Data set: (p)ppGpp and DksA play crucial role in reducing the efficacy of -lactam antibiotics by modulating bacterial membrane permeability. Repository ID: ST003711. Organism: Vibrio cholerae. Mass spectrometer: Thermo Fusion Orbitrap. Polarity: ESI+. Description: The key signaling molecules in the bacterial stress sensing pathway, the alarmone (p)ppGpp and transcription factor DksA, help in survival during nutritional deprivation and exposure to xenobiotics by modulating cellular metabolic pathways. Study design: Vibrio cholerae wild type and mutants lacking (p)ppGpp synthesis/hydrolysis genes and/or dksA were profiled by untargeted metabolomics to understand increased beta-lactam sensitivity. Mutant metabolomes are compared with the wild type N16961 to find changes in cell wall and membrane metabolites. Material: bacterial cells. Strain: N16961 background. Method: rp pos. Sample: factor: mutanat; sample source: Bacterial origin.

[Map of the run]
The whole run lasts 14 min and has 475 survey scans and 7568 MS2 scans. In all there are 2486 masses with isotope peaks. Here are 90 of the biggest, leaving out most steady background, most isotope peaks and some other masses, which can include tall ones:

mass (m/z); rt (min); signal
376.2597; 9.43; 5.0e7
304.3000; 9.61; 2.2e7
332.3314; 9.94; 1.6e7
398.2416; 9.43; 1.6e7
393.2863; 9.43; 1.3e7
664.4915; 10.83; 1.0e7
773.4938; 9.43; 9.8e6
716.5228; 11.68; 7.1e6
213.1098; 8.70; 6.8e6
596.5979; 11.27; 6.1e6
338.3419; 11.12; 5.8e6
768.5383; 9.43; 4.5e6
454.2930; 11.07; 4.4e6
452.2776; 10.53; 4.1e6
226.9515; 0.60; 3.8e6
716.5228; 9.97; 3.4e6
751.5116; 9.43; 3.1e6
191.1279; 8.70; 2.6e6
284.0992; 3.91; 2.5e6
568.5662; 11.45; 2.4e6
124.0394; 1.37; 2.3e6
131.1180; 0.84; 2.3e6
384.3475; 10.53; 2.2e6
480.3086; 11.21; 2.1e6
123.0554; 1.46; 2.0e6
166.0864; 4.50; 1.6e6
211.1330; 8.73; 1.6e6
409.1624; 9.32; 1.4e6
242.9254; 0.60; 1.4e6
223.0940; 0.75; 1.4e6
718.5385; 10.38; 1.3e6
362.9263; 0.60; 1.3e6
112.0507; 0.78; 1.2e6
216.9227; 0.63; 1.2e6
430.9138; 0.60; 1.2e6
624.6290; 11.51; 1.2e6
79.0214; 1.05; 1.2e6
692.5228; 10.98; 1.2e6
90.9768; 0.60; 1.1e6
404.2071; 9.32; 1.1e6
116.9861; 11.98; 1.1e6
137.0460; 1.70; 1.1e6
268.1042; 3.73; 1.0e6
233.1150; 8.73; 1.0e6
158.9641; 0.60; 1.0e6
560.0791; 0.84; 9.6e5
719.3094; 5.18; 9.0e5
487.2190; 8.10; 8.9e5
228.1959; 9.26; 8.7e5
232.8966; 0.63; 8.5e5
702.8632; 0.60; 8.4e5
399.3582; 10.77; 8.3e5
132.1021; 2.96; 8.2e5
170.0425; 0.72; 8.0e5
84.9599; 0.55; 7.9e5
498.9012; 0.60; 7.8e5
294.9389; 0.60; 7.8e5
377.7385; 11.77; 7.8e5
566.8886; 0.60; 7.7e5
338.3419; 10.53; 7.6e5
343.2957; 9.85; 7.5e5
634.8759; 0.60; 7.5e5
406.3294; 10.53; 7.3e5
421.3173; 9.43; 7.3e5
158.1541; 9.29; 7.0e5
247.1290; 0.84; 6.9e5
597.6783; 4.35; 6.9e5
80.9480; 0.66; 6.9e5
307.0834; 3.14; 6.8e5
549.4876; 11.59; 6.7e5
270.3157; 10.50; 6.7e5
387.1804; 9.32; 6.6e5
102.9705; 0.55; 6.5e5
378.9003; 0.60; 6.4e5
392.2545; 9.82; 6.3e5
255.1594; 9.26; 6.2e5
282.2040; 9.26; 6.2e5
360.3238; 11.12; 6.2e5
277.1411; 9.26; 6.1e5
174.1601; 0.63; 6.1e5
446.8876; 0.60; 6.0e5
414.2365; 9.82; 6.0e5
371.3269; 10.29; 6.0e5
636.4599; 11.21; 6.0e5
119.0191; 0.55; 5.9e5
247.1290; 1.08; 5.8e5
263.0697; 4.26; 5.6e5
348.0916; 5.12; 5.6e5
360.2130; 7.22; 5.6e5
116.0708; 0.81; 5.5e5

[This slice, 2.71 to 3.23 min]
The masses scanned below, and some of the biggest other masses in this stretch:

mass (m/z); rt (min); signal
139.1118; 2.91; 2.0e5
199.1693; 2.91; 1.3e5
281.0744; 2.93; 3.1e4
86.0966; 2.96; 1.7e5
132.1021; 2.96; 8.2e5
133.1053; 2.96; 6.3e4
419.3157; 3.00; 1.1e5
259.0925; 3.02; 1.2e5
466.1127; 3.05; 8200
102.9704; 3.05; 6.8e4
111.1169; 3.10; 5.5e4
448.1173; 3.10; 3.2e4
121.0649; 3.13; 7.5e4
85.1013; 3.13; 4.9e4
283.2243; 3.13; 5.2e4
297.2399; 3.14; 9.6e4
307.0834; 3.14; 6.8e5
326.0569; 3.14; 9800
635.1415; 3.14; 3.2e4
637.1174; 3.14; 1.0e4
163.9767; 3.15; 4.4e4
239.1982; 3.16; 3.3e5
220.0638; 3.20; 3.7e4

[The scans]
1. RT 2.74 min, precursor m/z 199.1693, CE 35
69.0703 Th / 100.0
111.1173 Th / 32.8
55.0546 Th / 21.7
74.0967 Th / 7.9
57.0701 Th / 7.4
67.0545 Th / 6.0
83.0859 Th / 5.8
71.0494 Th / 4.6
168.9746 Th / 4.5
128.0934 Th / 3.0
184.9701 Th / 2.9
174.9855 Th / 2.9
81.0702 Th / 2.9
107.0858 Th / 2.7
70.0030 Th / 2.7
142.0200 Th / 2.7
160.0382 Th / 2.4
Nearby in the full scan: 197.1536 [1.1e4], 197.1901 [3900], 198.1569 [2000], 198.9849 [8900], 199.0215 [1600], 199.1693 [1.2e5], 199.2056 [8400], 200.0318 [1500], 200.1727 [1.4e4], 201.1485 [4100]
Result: The ion is C12H23O2+.
Assigned peaks:
55.0546 = C4H7+ (loss of C8H16O2)
57.0701 = C4H9+ (loss of C8H14O2)
67.0545 = C5H7+ (loss of C7H16O2)
69.0703 = C5H9+ (loss of C7H14O2)
71.0494 = C4H7O+ (loss of C8H16O)
83.0859 = C6H11+ (loss of C6H12O2)
111.1173 = C8H15+ (loss of C4H8O2)

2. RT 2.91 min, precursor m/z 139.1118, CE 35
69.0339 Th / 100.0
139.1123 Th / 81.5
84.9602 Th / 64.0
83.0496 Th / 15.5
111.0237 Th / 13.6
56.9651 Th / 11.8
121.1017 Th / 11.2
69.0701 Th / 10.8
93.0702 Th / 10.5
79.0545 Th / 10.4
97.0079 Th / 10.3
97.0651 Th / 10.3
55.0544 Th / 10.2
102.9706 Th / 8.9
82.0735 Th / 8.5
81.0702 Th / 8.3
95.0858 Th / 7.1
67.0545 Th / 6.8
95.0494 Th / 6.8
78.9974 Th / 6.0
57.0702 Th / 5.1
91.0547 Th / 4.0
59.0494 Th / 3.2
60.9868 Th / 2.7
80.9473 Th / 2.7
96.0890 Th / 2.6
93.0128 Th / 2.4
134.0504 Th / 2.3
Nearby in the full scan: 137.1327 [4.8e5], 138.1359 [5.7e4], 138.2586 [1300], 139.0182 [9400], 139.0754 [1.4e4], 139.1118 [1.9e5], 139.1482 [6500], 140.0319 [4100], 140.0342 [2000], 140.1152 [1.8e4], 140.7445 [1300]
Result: C9H15O+; most likely C9H14O as [M+H]+. No structure assigned. Class: Organooxygen compounds.
Assigned peaks:
55.0544 = C4H7+ (loss of C5H8O)
57.0702 = C4H9+ (loss of C5H6O)
67.0545 = C5H7+ (loss of C4H8O)
69.0339 = C4H5O+ (loss of C5H10)
69.0701 = C5H9+ (loss of C4H6O)
79.0545 = C6H7+ (loss of C3H8O)
81.0702 = C6H9+ (loss of C3H6O)
83.0496 = C5H7O+ (loss of C4H8)
93.0702 = C7H9+ (loss of C2H6O)
95.0494 = C6H7O+ (loss of C3H8)
95.0858 = C7H11+ (loss of C2H4O)
97.0651 = C6H9O+ (loss of C3H6)
121.1017 = C9H13+ (loss of H2O)
139.1123 = C9H15O+ precursor
Structure candidates for C9H14O [M+H]+, most likely first:
Isophorone, CC1=CC(=O)CC(C)(C)C1, p=49%
3,4,5-trimethylcyclohex-2-en-1-one, CC1=CC(=O)CC(C)C1C, p=9%
3,5-dimethylcyclohept-2-en-1-one, CC1=CC(=O)CCC(C)C1, p=5%
5-ethyl-3-methylcyclohex-2-en-1-one, CCC1CC(=O)C=C(C)C1, p=5%
not listed, p=32%

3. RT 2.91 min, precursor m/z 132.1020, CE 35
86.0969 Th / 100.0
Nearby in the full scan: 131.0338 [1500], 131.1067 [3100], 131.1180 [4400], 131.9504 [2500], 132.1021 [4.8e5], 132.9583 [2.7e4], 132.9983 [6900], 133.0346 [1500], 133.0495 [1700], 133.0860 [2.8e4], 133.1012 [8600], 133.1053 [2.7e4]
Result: C6H14NO2+; most likely C6H13NO2 as [M+H]+. No structure assigned. Class: Carboxylic acids and derivatives. This scan alone may not settle the call.
Assigned peaks:
86.0969 = C5H12N+ (loss of CH2O2)

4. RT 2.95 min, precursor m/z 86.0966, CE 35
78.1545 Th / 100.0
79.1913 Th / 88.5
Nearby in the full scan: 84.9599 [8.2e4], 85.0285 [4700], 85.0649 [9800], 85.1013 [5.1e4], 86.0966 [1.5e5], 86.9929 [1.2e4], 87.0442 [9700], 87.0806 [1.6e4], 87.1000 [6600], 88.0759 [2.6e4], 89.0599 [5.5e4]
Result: Appears at about the same time as scan 3, which has this ion among its fragments, so it may be a piece formed before the scan. Without that clue: Best ion formula, uncertain: C5H12N+. May be an in-source fragment. Much of the strong signal is not assigned to this ion.

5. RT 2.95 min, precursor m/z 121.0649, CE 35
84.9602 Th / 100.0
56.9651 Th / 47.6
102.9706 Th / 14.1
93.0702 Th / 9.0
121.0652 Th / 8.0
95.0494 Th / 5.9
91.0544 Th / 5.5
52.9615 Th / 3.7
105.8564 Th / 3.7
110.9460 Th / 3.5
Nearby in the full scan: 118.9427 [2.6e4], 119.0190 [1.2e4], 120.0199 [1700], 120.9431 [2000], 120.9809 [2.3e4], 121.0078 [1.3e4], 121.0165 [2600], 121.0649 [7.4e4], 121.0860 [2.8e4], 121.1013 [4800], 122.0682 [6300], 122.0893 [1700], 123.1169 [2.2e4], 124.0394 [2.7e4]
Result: Best ion formula, uncertain: C8H9O+. The call may need more than this one scan. Much of the strong signal is not assigned to this ion.

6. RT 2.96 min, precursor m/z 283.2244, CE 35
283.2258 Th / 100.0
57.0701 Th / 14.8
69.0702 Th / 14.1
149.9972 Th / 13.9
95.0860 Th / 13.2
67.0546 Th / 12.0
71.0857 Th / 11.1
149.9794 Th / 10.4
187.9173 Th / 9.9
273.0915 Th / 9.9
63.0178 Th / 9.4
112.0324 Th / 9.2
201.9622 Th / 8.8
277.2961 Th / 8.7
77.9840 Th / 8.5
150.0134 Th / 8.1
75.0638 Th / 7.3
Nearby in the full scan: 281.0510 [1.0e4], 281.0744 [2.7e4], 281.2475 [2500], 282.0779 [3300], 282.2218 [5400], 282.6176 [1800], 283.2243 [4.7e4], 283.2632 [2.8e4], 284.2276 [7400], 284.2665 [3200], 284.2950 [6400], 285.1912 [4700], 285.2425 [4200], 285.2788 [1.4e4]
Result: The ion is C15H32NaO3+. Another ion of the same compound would help confirm this.

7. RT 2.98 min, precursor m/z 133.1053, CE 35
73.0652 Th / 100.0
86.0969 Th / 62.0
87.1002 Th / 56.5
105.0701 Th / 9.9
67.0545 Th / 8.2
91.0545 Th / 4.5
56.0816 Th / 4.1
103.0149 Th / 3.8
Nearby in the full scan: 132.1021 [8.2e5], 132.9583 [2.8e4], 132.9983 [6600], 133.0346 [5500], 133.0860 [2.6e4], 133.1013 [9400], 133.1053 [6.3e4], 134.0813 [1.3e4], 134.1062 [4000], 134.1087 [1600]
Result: C6H14NO2+; most likely C6H13NO2 as [M+H]+. No structure assigned. The selected precursor is its M+1 isotope peak. The spectrum may be mixed.

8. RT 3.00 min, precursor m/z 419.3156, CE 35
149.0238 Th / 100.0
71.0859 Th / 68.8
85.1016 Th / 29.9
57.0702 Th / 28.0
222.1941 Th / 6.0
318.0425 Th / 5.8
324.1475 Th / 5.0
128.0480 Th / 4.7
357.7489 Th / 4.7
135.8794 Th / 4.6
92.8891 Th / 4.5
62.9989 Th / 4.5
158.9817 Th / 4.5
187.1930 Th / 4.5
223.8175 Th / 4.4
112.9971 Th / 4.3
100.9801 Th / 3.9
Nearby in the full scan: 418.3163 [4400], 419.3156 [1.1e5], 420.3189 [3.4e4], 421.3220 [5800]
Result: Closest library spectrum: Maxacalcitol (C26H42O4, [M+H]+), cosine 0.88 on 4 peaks; too weak to name it. Tentative formulas, best first: C26H43O4+, score 0.81. If right, neutral C26H42O4, [M+H]+. Assuming C26H43O4+: fragments: 149.0238 C8H5O3+, 85.1016 C6H13+, 71.0859 C5H11+, 57.0702 C4H9+.

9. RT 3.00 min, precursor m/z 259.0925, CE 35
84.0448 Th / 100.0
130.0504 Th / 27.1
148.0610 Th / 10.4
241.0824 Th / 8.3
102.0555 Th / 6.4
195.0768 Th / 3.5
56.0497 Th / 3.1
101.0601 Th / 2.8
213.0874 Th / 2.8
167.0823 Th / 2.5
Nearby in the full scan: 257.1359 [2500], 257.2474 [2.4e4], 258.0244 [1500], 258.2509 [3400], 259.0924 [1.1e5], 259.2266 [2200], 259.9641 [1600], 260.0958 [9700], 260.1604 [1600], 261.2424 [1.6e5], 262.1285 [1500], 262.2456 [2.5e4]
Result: [M+H-H2O]+ of C10H16N2O7; a weak lead is Glu-glu, NC(CCC(=O)O)C(=O)NC(CCC(=O)O)C(=O)O or something close to it.
Assigned peaks:
84.0448 = C4H6NO+ (loss of C6H9NO5)
102.0555 = C4H8NO2+ (loss of C6H7NO4)
130.0504 = C5H8NO3+ (loss of C5H7NO3)
148.0610 = C5H10NO4+ (loss of C5H5NO2)
241.0824 = C10H13N2O5+ (loss of H2O)

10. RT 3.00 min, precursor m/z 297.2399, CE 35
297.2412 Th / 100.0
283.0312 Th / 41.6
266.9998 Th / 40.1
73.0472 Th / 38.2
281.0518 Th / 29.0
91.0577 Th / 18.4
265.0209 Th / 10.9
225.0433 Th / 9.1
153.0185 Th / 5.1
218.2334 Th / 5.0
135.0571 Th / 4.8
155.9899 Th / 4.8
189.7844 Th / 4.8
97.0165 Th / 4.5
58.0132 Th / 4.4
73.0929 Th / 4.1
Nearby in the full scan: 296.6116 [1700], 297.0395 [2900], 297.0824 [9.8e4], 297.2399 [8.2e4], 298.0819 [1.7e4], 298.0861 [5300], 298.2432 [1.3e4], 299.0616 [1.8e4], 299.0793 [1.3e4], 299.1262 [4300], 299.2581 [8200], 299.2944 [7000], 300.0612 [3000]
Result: The ion is C16H34NaO3+. Another ion of the same compound would help confirm this. Much of the strong signal is not assigned to this ion. The spectrum may be mixed.

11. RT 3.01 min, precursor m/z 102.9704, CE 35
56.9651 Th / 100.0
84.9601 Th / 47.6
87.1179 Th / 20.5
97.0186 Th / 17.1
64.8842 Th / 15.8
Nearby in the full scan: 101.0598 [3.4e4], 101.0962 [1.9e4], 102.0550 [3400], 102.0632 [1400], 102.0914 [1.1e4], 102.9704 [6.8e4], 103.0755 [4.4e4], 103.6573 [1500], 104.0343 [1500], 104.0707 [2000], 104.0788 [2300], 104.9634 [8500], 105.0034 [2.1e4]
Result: Likely inorganic or metal-containing ion.

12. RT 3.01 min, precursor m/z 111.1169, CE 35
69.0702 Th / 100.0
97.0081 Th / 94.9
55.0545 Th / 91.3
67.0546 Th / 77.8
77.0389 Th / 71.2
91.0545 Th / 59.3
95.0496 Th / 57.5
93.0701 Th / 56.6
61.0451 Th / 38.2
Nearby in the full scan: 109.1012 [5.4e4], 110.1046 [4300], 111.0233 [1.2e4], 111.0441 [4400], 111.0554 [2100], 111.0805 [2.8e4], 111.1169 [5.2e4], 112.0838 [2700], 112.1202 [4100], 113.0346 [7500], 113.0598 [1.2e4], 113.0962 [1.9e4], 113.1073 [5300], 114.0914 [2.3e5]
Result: The ion is C8H15+.

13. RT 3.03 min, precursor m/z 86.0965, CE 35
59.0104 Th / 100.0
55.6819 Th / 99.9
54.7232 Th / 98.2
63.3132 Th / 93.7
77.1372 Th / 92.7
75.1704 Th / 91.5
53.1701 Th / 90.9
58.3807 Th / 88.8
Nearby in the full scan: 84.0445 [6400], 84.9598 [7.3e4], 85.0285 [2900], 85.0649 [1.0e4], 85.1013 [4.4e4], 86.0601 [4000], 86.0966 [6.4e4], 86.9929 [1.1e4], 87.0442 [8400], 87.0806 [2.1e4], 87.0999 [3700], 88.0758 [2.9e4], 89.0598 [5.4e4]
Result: Comes out with scan 3, which has this ion among its fragments, so it may be a piece formed before the scan. From this scan alone: The ion is C5H12N+. May be an in-source fragment. Much of the strong signal is not assigned to this ion.

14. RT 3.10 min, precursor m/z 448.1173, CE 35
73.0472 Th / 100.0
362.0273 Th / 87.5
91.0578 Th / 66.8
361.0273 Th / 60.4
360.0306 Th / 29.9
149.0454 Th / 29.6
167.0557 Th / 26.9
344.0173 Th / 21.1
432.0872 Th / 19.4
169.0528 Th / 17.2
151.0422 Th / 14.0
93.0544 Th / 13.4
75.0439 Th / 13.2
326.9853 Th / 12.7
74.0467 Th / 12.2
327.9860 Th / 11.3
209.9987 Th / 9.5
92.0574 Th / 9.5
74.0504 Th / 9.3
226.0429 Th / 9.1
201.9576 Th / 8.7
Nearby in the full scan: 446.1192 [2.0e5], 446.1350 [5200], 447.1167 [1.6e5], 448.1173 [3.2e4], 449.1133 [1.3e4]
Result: Likely metal adduct ion.

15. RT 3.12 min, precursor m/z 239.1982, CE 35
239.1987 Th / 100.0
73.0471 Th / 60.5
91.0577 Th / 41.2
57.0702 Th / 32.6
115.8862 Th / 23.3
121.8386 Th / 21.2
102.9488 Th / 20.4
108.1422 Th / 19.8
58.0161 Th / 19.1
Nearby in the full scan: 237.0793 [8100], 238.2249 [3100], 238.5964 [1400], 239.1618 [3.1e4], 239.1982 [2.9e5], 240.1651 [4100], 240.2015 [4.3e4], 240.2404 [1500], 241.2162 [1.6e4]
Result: Likely siloxane background ion. This scan alone may not settle the call.

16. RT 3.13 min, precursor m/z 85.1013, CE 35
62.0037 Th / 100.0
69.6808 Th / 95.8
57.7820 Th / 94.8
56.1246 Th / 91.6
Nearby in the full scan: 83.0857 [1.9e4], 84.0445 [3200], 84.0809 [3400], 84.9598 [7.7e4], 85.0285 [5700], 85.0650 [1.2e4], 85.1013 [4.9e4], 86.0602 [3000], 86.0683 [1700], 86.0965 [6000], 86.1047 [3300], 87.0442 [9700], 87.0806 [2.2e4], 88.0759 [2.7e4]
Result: Best ion formula, uncertain: C6H13+. This scan alone may not settle the call. Much of the strong signal is not assigned to this ion. The spectrum may be mixed.

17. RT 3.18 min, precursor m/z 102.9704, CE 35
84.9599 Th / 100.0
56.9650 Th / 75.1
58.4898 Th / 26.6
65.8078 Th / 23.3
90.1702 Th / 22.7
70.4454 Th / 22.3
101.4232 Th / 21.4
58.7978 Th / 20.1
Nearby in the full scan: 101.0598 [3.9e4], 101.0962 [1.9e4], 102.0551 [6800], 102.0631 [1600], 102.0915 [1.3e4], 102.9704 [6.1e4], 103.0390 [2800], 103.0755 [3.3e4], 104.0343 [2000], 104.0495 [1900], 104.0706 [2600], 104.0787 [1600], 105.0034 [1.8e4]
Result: Likely inorganic or metal-containing ion.

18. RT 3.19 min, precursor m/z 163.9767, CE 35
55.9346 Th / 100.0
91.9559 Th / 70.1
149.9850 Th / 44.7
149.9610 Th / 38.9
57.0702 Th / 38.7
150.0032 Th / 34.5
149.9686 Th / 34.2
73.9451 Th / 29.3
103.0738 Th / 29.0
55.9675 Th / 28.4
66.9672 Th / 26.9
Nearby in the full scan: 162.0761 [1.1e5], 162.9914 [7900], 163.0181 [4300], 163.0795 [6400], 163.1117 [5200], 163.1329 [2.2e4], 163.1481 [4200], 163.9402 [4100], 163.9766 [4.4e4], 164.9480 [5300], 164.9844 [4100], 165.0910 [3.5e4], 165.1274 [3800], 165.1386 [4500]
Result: Likely inorganic or metal-containing ion.

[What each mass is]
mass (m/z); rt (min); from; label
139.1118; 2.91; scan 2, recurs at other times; probably C9H14O [M+H]+ (perhaps background, or a peak's tail)
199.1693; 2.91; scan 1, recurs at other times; C12H23O2+ (perhaps background, or a peak's tail)
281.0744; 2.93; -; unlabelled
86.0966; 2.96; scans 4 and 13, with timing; C5H12N+, probably an in-source fragment of the molecule that gives 132.1021 (C6H13NO2)
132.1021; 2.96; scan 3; probably C6H13NO2 [M+H]+
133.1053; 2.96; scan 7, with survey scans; probably an isotope peak of 132.1021
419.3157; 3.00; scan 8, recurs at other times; unlabelled (perhaps background, or a peak's tail)
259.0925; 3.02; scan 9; tentatively Glu-glu or an isomer, C10H16N2O7 [M+H-H2O]+
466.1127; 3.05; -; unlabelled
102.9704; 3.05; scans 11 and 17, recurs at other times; probably an inorganic or metal-containing ion (perhaps background, or a peak's tail)
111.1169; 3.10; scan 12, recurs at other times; probably C8H15+ (perhaps background, or a peak's tail)
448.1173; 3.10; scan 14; probably a metal adduct ion
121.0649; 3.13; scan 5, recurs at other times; tentatively C8H9O+ (the spectrum may be mixed) (perhaps background, or a peak's tail)
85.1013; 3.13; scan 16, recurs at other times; tentatively C6H13+ (the spectrum may be mixed) (perhaps background, or a peak's tail)
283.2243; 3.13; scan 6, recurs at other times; probably C15H32NaO3+ (perhaps background, or a peak's tail)
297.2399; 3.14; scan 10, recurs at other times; probably C16H34NaO3+ (the spectrum may be mixed) (perhaps background, or a peak's tail)
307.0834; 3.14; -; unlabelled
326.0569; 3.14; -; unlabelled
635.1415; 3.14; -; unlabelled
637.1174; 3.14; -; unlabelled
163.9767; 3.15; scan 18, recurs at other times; probably an inorganic or metal-containing ion (perhaps background, or a peak's tail)
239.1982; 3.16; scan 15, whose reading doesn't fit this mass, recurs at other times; unlabelled (perhaps background, or a peak's tail)
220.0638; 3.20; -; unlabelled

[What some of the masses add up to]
- At 2.96 min, 2 masses probably come from one molecule, C6H13NO2: 132.1021 [M+H]+ and 86.0966 fragment.